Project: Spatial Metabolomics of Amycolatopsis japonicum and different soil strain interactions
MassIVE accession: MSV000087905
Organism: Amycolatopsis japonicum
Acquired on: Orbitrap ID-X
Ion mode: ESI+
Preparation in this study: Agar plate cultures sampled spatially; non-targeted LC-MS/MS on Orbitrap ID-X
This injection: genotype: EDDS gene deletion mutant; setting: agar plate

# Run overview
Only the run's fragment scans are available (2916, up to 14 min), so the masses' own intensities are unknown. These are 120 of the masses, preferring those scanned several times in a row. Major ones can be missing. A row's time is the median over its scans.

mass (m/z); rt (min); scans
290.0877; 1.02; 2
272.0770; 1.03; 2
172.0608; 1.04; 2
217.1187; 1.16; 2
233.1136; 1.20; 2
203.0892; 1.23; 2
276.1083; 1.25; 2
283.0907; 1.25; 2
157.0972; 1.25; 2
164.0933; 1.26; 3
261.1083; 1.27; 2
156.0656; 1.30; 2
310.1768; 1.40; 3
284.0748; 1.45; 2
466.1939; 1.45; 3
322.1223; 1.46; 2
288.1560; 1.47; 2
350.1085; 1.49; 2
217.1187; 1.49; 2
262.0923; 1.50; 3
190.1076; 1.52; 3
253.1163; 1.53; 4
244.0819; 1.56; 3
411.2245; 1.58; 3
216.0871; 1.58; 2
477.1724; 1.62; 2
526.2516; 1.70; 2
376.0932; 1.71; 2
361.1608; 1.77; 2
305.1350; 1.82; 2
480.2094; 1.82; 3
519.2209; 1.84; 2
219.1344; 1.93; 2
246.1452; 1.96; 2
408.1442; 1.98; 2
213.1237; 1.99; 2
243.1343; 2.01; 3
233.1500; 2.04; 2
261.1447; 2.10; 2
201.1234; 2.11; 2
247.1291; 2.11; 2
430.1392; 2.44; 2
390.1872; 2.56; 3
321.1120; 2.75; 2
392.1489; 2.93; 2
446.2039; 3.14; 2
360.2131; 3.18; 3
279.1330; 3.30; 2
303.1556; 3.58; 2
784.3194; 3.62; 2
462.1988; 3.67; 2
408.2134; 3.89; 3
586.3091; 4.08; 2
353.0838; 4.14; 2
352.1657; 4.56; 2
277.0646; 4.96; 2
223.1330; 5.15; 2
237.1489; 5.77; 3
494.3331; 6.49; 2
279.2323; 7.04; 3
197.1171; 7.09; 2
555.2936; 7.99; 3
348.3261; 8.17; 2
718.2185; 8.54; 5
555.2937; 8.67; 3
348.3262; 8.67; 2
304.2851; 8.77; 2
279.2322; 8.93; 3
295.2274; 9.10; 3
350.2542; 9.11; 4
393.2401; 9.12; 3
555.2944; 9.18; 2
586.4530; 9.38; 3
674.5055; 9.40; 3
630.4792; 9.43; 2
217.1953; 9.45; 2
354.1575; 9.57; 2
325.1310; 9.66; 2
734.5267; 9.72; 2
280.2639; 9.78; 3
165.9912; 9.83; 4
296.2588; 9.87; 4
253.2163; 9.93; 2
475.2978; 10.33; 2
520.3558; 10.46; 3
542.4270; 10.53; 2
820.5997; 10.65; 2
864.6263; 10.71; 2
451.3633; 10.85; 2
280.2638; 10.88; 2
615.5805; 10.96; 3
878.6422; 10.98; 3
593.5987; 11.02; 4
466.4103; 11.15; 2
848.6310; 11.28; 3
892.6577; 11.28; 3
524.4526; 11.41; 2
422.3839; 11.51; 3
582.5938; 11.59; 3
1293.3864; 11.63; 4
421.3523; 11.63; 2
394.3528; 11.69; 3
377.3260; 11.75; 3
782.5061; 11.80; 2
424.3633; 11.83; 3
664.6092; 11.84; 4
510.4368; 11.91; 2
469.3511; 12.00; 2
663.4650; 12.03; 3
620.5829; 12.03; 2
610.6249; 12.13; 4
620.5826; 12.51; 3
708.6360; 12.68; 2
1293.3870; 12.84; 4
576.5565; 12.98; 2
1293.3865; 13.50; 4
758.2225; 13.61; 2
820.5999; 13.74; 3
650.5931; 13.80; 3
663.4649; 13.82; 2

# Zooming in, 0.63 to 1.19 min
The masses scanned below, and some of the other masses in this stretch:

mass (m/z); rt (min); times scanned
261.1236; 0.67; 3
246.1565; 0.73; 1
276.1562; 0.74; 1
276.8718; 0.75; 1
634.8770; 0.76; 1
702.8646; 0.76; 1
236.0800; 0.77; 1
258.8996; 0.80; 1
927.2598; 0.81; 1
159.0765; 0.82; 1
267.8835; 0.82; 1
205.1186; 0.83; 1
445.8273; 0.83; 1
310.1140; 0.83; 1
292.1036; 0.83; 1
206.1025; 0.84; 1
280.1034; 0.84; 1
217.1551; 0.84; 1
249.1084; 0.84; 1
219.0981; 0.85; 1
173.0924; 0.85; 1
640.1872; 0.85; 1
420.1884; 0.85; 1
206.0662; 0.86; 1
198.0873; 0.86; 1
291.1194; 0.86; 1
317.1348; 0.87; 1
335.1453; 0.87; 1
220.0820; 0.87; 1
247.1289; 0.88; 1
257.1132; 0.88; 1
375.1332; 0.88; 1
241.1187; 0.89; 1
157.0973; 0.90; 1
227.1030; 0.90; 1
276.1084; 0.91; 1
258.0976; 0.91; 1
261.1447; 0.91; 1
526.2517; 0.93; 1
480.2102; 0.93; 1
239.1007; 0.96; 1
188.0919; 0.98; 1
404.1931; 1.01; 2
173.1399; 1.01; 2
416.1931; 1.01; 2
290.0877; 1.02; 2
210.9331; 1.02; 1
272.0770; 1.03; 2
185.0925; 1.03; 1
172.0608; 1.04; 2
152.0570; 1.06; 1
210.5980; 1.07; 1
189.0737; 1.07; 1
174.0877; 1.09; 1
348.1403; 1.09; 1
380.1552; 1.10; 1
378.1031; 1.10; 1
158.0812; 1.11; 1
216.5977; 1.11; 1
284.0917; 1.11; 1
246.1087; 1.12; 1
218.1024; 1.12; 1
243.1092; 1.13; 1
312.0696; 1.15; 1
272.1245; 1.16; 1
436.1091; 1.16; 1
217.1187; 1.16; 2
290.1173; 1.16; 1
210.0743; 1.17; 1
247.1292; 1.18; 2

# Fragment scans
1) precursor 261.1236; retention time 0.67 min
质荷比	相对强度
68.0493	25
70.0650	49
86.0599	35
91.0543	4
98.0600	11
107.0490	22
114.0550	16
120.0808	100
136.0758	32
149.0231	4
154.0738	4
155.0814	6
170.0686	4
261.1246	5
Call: The ion is C14H17N2O3+. (p = 1.00). Class: Carboxylic acids and derivatives.
Annotated peaks: 68.0493 = C4H6N+; 70.0650 = C4H8N+; 86.0599 = C4H8NO+; 91.0543 = C7H7+; 98.0600 = C5H8NO+; 107.0490 = C7H7O+; 114.0550 = C5H8NO2+; 120.0808 = C8H10N+; 136.0758 = C8H10NO+; 155.0814 = C7H11N2O2+; 261.1246 = C14H17N2O3+ precursor

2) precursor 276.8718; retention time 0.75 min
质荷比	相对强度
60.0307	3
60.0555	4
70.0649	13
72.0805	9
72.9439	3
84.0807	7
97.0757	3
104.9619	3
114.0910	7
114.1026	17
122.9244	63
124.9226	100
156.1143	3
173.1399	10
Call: Reads as inorganic or metal-containing ion. (p = 0.80)

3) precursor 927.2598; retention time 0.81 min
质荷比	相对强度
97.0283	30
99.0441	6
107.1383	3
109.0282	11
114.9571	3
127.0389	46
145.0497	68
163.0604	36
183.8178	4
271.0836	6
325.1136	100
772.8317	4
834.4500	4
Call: By mass alone: 145.0497 C6H9O4+, 127.0389 C6H7O3+, 109.0282 C6H5O2+, 99.0441 C5H7O2+, 97.0283 C5H5O2+. No formula scored well. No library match.

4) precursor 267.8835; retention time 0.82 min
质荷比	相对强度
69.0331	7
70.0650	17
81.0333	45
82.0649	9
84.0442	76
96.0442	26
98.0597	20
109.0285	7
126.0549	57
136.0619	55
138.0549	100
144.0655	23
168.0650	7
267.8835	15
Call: No formula scored well. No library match.

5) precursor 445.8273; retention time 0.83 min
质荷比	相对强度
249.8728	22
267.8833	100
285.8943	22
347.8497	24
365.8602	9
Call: Reads as inorganic or metal-containing ion. (p = 0.80)

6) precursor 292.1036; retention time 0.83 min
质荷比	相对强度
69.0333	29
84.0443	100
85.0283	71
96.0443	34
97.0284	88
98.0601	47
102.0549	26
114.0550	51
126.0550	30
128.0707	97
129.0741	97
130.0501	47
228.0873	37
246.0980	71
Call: The ion is C11H18NO8+. (p = 0.98).
Annotated peaks: 69.0333 = C4H5O+; 84.0443 = C4H6NO+; 85.0283 = C4H5O2+; 96.0443 = C5H6NO+; 97.0284 = C5H5O2+; 98.0601 = C5H8NO+; 102.0549 = C4H8NO2+; 114.0550 = C5H8NO2+; 126.0550 = C6H8NO2+; 128.0707 = C6H10NO2+; 130.0501 = C5H8NO3+; 228.0873 = C10H14NO5+; 246.0980 = C10H16NO6+

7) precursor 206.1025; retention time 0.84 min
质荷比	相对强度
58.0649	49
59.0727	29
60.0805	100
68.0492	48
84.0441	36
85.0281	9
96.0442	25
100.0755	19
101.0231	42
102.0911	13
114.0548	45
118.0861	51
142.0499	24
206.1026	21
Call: The ion is C8H16NO5+. (p = 0.96).
Annotated peaks: 58.0649 = C3H8N+; 60.0805 = C3H10N+; 68.0492 = C4H6N+; 84.0441 = C4H6NO+; 85.0281 = C4H5O2+; 96.0442 = C5H6NO+; 100.0755 = C5H10NO+; 101.0231 = C4H5O3+; 102.0911 = C5H12NO+; 114.0548 = C5H8NO2+; 118.0861 = C5H12NO2+; 142.0499 = C6H8NO3+; 206.1026 = C8H16NO5+ precursor

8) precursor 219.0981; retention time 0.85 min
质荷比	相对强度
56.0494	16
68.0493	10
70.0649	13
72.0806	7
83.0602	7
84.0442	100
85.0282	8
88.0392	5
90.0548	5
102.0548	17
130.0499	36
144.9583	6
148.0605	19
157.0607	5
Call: Likely formula C8H14N2O5 ([M+H]+, ion C8H15N2O5+). (p = 0.94). Class: Carboxylic acids and derivatives.
Chance of each structure for C8H14N2O5 [M+H]+: 0.59 Alanine glutamate, CC(N)C(=O)NC(CCC(=O)O)C(=O)O; 0.41 none of these
Annotated peaks: 56.0494 = C3H6N+; 68.0493 = C4H6N+; 70.0649 = C4H8N+; 72.0806 = C4H10N+; 83.0602 = C4H7N2+; 84.0442 = C4H6NO+; 85.0282 = C4H5O2+; 88.0392 = C3H6NO2+; 90.0548 = C3H8NO2+; 102.0548 = C4H8NO2+; 130.0499 = C5H8NO3+; 148.0605 = C5H10NO4+; 157.0607 = C6H9N2O3+

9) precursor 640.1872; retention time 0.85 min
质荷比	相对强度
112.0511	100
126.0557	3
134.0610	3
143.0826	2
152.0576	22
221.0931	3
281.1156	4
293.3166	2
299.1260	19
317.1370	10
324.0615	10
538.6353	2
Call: The ion is C22H35N5O15P+. (p = 0.99).
Annotated peaks: 324.0615 = C16H10N3O5+

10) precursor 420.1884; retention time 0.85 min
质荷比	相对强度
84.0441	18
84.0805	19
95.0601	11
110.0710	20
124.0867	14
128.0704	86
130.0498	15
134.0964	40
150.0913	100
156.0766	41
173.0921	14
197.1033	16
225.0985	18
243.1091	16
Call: Likely formula C19H25N5O6 ([M+H]+, ion C19H26N5O6+). (p = 0.94).
Annotated peaks: 84.0441 = C4H6NO+; 84.0805 = C5H10N+; 95.0601 = C5H7N2+; 110.0710 = C5H8N3+; 124.0867 = C6H10N3+; 128.0704 = C6H10NO2+; 130.0498 = C5H8NO3+; 134.0964 = C9H12N+; 150.0913 = C9H12NO+; 156.0766 = C6H10N3O2+; 173.0921 = C7H13N2O3+; 197.1033 = C8H13N4O2+; 225.0985 = C9H13N4O3+; 243.1091 = C9H15N4O4+

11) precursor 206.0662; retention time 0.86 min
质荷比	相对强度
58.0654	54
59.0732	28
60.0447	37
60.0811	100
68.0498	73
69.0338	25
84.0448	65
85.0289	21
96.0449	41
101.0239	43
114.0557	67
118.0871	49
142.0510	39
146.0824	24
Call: Likely formula C7H11NO6 ([M+H]+, ion C7H12NO6+). (p = 0.94). Class: Carboxylic acids and derivatives.
Chance of each structure for C7H11NO6 [M+H]+: 0.49 2-(carboxymethylamino)pentanedioic acid, O=C(O)CCC(NCC(=O)O)C(=O)O; 0.51 none of these
Annotated peaks: 58.0654 = C3H8N+; 60.0447 = C2H6NO+; 60.0811 = C3H10N+; 68.0498 = C4H6N+; 69.0338 = C4H5O+; 84.0448 = C4H6NO+; 85.0289 = C4H5O2+; 96.0449 = C5H6NO+; 101.0239 = C4H5O3+; 114.0557 = C5H8NO2+; 118.0871 = C5H12NO2+

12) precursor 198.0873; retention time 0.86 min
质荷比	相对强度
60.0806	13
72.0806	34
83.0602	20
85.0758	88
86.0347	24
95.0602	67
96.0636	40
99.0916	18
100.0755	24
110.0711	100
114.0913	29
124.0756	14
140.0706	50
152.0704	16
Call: [M+H]+ of C8H11N3O3, probably N-Acetylhistidine, CC(=O)NC(Cc1cnc[nH]1)C(=O)O. (p = 0.78).
Chance of each structure for C8H11N3O3 [M+H]+: 0.78 N-Acetylhistidine, CC(=O)NC(Cc1cnc[nH]1)C(=O)O; 0.05 2-acetamido-3-(1H-imidazol-2-yl)propanoic acid, CC(=O)NC(Cc1ncc[nH]1)C(=O)O (in silico); 0.17 none of these
Annotated peaks: 72.0806 = C4H10N+; 83.0602 = C4H7N2+; 85.0758 = C4H9N2+; 95.0602 = C5H7N2+; 99.0916 = C5H11N2+; 100.0755 = C5H10NO+; 110.0711 = C5H8N3+ histidine immonium; 114.0913 = C6H12NO+; 124.0756 = C7H10NO+; 140.0706 = C7H10NO2+

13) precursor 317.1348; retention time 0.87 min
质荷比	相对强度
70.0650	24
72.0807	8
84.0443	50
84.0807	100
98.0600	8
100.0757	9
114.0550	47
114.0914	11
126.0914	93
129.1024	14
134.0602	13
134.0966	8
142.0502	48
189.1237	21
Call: Likely formula C13H20N2O7 ([M+H]+, ion C13H21N2O7+). (p = 0.92). Class: Carboxylic acids and derivatives.
Annotated peaks: 70.0650 = C4H8N+; 72.0807 = C4H10N+; 84.0443 = C4H6NO+; 84.0807 = C5H10N+; 98.0600 = C5H8NO+; 100.0757 = C5H10NO+; 114.0550 = C5H8NO2+; 114.0914 = C6H12NO+; 126.0914 = C7H12NO+; 129.1024 = C6H13N2O+; 134.0602 = C8H8NO+; 134.0966 = C9H12N+; 142.0502 = C6H8NO3+; 189.1237 = C8H17N2O3+

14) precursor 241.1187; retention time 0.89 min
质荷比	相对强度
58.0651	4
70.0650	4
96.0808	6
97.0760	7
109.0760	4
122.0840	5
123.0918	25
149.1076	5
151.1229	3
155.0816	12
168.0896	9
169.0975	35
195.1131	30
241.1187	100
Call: The ion is C11H17N2O4+. (p = 0.99).
Annotated peaks: 58.0651 = C3H8N+; 70.0650 = C4H8N+; 96.0808 = C6H10N+; 97.0760 = C5H9N2+; 109.0760 = C6H9N2+; 122.0840 = C7H10N2+•; 123.0918 = C7H11N2+; 149.1076 = C9H13N2+; 151.1229 = C9H15N2+; 155.0816 = C7H11N2O2+; 168.0896 = C8H12N2O2+•; 169.0975 = C8H13N2O2+; 195.1131 = C10H15N2O2+; 241.1187 = C11H17N2O4+ precursor

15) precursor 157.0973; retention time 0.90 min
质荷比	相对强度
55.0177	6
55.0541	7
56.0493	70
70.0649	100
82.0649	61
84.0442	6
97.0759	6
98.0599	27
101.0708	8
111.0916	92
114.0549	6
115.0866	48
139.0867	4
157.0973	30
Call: Likely formula C7H12N2O2 ([M+H]+, ion C7H13N2O2+). (p = 0.97). Class: Carboxylic acids and derivatives.
Annotated peaks: 55.0177 = C3H3O+; 55.0541 = C4H7+; 56.0493 = C3H6N+; 70.0649 = C4H8N+; 82.0649 = C5H8N+; 84.0442 = C4H6NO+; 97.0759 = C5H9N2+; 98.0599 = C5H8NO+; 101.0708 = C4H9N2O+; 111.0916 = C6H11N2+; 114.0549 = C5H8NO2+; 115.0866 = C5H11N2O+; 139.0867 = C7H11N2O+; 157.0973 = C7H13N2O2+ precursor

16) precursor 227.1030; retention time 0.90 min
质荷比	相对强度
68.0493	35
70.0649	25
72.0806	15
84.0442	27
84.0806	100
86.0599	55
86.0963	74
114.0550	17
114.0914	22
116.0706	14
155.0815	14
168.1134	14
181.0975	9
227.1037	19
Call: Likely formula C10H14N2O4 ([M+H]+, ion C10H15N2O4+). (p = 0.81). Class: Carboxylic acids and derivatives.
Annotated peaks: 68.0493 = C4H6N+; 70.0649 = C4H8N+; 72.0806 = C4H10N+; 84.0442 = C4H6NO+; 84.0806 = C5H10N+; 86.0599 = C4H8NO+; 86.0963 = C5H12N+; 114.0550 = C5H8NO2+; 114.0914 = C6H12NO+; 116.0706 = C5H10NO2+; 155.0815 = C7H11N2O2+; 181.0975 = C9H13N2O2+; 227.1037 = C10H15N2O4+ precursor

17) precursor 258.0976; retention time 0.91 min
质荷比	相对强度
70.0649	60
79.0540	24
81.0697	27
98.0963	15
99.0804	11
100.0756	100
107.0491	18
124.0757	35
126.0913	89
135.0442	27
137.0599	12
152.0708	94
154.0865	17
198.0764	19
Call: The ion is C11H16NO6+. (p = 0.99).
Annotated peaks: 70.0649 = C4H8N+; 79.0540 = C6H7+; 81.0697 = C6H9+; 98.0963 = C6H12N+; 99.0804 = C6H11O+; 100.0756 = C5H10NO+; 107.0491 = C7H7O+; 124.0757 = C7H10NO+; 126.0913 = C7H12NO+; 135.0442 = C8H7O2+; 137.0599 = C8H9O2+; 152.0708 = C8H10NO2+; 154.0865 = C8H12NO2+; 198.0764 = C9H12NO4+

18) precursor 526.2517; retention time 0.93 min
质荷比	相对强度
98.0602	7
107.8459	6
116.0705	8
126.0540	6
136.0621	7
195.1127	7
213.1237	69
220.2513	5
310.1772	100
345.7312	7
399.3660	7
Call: Likely formula C23H35N5O9 ([M+H]+, ion C23H36N5O9+). (p = 0.99). Class: Polypeptides.
Chance of each structure for C23H35N5O9 [M+H]+: 0.07 CC(O)C(NC(=O)C(N)CC(=O)O)C(=O)N1CCCC1C(=O)N1CCCC1C(=O)N1CCCC1C(=O)O (in silico); 0.03 NC(CCC(=O)O)C(=O)NC(CO)C(=O)N1CCCC1C(=O)N1CCCC1C(=O)N1CCCC1C(=O)O; 0.03 NC(CO)C(=O)NC(CCC(=O)O)C(=O)N1CCCC1C(=O)N1CCCC1C(=O)N1CCCC1C(=O)O (in silico); 0.87 none of these
Annotated peaks: 98.0602 = C5H8NO+; 116.0705 = C5H10NO2+; 126.0540 = C6H8NO2+; 136.0621 = C5H6N5+; 195.1127 = C10H15N2O2+; 213.1237 = C10H17N2O3+; 310.1772 = C17H26O5+•

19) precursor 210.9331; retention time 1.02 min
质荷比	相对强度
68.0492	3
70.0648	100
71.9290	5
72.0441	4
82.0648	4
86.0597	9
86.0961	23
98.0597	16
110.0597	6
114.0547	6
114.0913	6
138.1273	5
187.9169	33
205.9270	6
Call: No formula scored well. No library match.

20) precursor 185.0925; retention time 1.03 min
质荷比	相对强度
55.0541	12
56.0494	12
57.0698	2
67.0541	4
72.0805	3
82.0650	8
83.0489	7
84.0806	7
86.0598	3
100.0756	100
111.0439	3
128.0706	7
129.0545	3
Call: Best ion formula, uncertain: C8H13N2O3+. (p = 0.76).
Annotated peaks: 55.0541 = C4H7+; 56.0494 = C3H6N+; 67.0541 = C5H7+; 82.0650 = C5H8N+; 83.0489 = C5H7O+; 84.0806 = C5H10N+; 100.0756 = C5H10NO+; 128.0706 = C6H10NO2+

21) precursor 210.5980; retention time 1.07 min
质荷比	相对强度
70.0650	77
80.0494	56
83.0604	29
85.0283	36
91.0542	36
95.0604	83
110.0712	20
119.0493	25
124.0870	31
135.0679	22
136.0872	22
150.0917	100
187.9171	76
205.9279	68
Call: No formula scored well. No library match.

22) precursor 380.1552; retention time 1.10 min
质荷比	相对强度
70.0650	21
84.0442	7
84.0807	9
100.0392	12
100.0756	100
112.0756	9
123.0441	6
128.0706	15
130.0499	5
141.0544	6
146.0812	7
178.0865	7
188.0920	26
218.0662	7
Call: Best ion formula, uncertain: C15H26NO10+. (p = 0.59).
Annotated peaks: 70.0650 = C4H8N+; 84.0442 = C4H6NO+; 84.0807 = C5H10N+; 100.0392 = C4H6NO2+; 100.0756 = C5H10NO+; 112.0756 = C6H10NO+; 123.0441 = C7H7O2+; 128.0706 = C6H10NO2+; 130.0499 = C5H8NO3+; 141.0544 = C7H9O3+; 146.0812 = C6H12NO3+; 178.0865 = C10H12NO2+; 188.0920 = C8H14NO4+; 218.0662 = C8H12NO6+

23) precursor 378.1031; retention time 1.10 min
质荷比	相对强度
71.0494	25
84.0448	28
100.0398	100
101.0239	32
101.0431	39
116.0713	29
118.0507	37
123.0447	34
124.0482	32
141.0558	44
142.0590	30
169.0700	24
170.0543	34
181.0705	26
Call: By mass alone: 101.0239 C4H5O3+, 100.0398 C4H6NO2+, 84.0448 C4H6NO+, 71.0494 C4H7O+. Often a marker: 84.0448 (glutamate or glutamine fragment); isomers are possible. No formula scored well. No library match.

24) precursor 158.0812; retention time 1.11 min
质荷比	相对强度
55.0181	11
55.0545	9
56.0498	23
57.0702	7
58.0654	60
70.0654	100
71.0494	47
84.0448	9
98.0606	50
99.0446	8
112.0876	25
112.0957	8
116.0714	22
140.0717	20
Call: Likely formula C7H11NO3 ([M+H]+, ion C7H12NO3+). (p = 0.81).
Annotated peaks: 55.0181 = C3H3O+; 55.0545 = C4H7+; 56.0498 = C3H6N+; 57.0702 = C4H9+; 58.0654 = C3H8N+; 70.0654 = C4H8N+; 71.0494 = C4H7O+; 84.0448 = C4H6NO+; 98.0606 = C5H8NO+; 99.0446 = C5H7O2+; 116.0714 = C5H10NO2+

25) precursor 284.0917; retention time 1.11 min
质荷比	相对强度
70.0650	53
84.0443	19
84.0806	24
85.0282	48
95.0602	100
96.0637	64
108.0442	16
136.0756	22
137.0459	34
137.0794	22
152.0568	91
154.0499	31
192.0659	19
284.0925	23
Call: By mass alone: 137.0459 C5H5N4O+, 136.0756 C8H10NO+, 108.0442 C6H6NO+, 95.0602 C5H7N2+, 85.0282 C4H5O2+, 84.0806 C5H10N+, 84.0443 C4H6NO+, 70.0650 C4H8N+. Often a marker: 136.0756 (tyrosine immonium), 84.0806 (lysine or pipecolate immonium), 84.0443 (glutamate or glutamine fragment); isomers are possible. No formula scored well. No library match.

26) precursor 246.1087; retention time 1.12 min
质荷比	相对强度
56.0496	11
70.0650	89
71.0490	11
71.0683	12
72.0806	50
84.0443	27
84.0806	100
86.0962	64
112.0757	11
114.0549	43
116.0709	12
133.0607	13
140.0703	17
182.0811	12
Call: Best ion formula, uncertain: C9H16N3O5+. (p = 0.58).
Annotated peaks: 56.0496 = C3H6N+; 70.0650 = C4H8N+; 71.0490 = C4H7O+; 72.0806 = C4H10N+; 84.0443 = C4H6NO+; 84.0806 = C5H10N+; 86.0962 = C5H12N+; 112.0757 = C6H10NO+; 114.0549 = C5H8NO2+; 116.0709 = C5H10NO2+; 133.0607 = C4H9N2O3+; 140.0703 = C7H10NO2+

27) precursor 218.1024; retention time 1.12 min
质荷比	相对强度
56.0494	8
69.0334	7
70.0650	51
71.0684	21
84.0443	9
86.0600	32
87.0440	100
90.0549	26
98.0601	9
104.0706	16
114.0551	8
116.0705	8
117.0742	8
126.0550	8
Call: Likely formula C9H15NO5 ([M+H]+, ion C9H16NO5+). (p = 0.98). Class: Carboxylic acids and derivatives.
Annotated peaks: 56.0494 = C3H6N+; 69.0334 = C4H5O+; 70.0650 = C4H8N+; 84.0443 = C4H6NO+; 86.0600 = C4H8NO+; 87.0440 = C4H7O2+; 90.0549 = C3H8NO2+; 98.0601 = C5H8NO+; 104.0706 = C4H10NO2+; 114.0551 = C5H8NO2+; 116.0705 = C5H10NO2+; 126.0550 = C6H8NO2+

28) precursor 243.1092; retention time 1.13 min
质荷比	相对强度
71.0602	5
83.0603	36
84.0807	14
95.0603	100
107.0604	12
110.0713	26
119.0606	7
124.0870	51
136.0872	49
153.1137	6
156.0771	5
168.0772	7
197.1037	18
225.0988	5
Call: The ion is C9H15N4O4+. (p = 1.00). Class: Carboxylic acids and derivatives.
Annotated peaks: 71.0602 = C3H7N2+; 83.0603 = C4H7N2+; 84.0807 = C5H10N+; 95.0603 = C5H7N2+; 107.0604 = C6H7N2+; 110.0713 = C5H8N3+; 119.0606 = C7H7N2+; 124.0870 = C6H10N3+; 136.0872 = C7H10N3+; 153.1137 = C7H13N4+; 156.0771 = C6H10N3O2+; 168.0772 = C7H10N3O2+; 197.1037 = C8H13N4O2+; 225.0988 = C9H13N4O3+

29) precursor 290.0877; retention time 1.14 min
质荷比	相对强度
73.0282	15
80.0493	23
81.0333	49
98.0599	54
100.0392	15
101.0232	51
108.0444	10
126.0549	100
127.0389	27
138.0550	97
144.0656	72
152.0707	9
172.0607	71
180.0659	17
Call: The ion is C11H16NO8+. (p = 0.97). Class: Carboxylic acids and derivatives.
Annotated peaks: 73.0282 = C3H5O2+; 80.0493 = C5H6N+; 81.0333 = C5H5O+; 98.0599 = C5H8NO+; 100.0392 = C4H6NO2+; 101.0232 = C4H5O3+; 108.0444 = C6H6NO+; 126.0549 = C6H8NO2+; 127.0389 = C6H7O3+; 138.0550 = C7H8NO2+; 144.0656 = C6H10NO3+; 152.0707 = C8H10NO2+; 172.0607 = C7H10NO4+; 180.0659 = C9H10NO3+

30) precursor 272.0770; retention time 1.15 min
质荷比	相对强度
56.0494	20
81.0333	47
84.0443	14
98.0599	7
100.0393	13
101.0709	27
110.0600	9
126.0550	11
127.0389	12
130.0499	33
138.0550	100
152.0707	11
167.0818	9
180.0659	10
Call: The ion is C11H14NO7+. (p = 1.00). Class: Carboxylic acids and derivatives.
Chance of each structure: 0.25 2-succinylamino-6-oxoheptanedioic acid, O=C(O)CCC(=O)NC(CCCC(=O)C(=O)O)C(=O)O as [M+H-H2O]+; 0.10 2-(2,5-dioxopyrrolidin-1-yl)-6-oxoheptanedioic acid, O=C(O)C(=O)CCCC(C(=O)O)N1C(=O)CCC1=O as [M+H]+; 0.65 none of these
Annotated peaks: 56.0494 = C3H6N+; 81.0333 = C5H5O+; 84.0443 = C4H6NO+; 98.0599 = C5H8NO+; 100.0393 = C4H6NO2+; 110.0600 = C6H8NO+; 126.0550 = C6H8NO2+; 127.0389 = C6H7O3+; 130.0499 = C5H8NO3+; 138.0550 = C7H8NO2+; 152.0707 = C8H10NO2+; 180.0659 = C9H10NO3+

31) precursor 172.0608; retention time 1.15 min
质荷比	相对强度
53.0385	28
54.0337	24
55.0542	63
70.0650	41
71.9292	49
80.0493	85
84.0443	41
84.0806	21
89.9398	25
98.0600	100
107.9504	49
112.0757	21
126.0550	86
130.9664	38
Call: The ion is C7H10NO4+. (p = 1.00).
Annotated peaks: 53.0385 = C4H5+; 54.0337 = C3H4N+; 55.0542 = C4H7+; 70.0650 = C4H8N+; 80.0493 = C5H6N+; 84.0443 = C4H6NO+; 84.0806 = C5H10N+; 98.0600 = C5H8NO+; 126.0550 = C6H8NO2+

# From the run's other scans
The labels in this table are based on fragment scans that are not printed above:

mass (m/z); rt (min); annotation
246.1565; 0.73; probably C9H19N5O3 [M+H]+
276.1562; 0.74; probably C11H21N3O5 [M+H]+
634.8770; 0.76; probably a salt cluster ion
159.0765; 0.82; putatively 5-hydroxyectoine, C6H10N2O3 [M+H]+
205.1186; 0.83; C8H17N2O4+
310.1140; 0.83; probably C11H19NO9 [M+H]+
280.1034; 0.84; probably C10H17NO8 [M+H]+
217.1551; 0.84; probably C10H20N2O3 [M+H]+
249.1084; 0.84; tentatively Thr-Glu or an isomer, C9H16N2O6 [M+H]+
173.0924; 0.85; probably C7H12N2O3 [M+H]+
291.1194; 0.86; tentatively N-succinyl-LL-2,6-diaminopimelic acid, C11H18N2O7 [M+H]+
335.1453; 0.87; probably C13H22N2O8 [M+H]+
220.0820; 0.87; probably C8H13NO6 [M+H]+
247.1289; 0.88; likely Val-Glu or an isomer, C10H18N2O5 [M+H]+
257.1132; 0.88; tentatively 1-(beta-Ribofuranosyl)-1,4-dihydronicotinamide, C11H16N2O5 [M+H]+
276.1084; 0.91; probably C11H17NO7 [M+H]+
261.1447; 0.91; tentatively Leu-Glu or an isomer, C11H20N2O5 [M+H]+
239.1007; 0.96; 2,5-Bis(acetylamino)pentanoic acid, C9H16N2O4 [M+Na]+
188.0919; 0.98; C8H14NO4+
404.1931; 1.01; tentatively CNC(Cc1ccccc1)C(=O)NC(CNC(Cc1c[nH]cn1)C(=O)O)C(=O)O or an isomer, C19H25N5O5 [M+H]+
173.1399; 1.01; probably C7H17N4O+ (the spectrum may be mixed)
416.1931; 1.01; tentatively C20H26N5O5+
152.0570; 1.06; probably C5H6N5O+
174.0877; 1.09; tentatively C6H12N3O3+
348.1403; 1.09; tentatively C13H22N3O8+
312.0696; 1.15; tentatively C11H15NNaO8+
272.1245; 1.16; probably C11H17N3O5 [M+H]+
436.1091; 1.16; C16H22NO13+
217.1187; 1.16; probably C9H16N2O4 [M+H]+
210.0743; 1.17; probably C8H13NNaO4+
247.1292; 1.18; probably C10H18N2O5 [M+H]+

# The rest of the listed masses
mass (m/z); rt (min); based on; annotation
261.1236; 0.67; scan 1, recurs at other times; C14H17N2O3+ (perhaps background, or a peak's tail)
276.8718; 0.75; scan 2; probably an inorganic or metal-containing ion
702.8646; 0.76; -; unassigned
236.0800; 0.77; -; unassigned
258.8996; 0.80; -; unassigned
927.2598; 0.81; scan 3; unassigned
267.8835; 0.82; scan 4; unassigned
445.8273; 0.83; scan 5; probably an inorganic or metal-containing ion
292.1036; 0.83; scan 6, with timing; probably [M+H-H2O]+ of the molecule that gives 310.1140 (C11H19NO9)
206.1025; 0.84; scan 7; C8H16NO5+
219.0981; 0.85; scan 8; probably C8H14N2O5 [M+H]+
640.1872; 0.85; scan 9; C22H35N5O15P+
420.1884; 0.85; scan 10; probably C19H25N5O6 [M+H]+
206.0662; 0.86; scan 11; probably C7H11NO6 [M+H]+
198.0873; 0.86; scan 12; likely N-Acetylhistidine, C8H11N3O3 [M+H]+
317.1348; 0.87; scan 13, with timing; probably [M+H-H2O]+ of the molecule that gives 335.1453 (C13H22N2O8)
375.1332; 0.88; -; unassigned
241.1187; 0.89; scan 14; C11H17N2O4+
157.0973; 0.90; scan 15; probably C7H12N2O2 [M+H]+
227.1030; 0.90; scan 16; probably C10H14N2O4 [M+H]+
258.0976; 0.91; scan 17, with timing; probably [M+H-H2O]+ of the molecule that gives 276.1084 (C11H17NO7)
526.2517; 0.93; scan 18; probably C23H35N5O9 [M+H]+
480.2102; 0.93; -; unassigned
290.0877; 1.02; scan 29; C11H16NO8+
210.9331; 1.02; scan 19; unassigned
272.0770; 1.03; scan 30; C11H14NO7+
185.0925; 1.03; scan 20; tentatively C8H13N2O3+
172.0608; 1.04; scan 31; C7H10NO4+
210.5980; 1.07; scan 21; unassigned
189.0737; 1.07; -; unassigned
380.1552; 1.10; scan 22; tentatively C15H26NO10+
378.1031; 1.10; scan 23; unassigned
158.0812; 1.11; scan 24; probably C7H11NO3 [M+H]+
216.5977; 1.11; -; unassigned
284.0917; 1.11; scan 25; unassigned
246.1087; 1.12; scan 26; tentatively C9H16N3O5+
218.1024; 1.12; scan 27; probably C9H15NO5 [M+H]+
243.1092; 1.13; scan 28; C9H15N4O4+
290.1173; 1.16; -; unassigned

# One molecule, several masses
- At 0.83 min, 2 masses probably come from one molecule, C11H19NO9: 310.1140 [M+H]+ and 292.1036 [M+H-H2O]+.
- At 0.87 min, 2 masses probably come from one molecule, C13H22N2O8: 335.1453 [M+H]+ and 317.1348 [M+H-H2O]+.
- At 0.91 min, 2 masses probably come from one molecule, C11H17NO7: 276.1084 [M+H]+ and 258.0976 [M+H-H2O]+.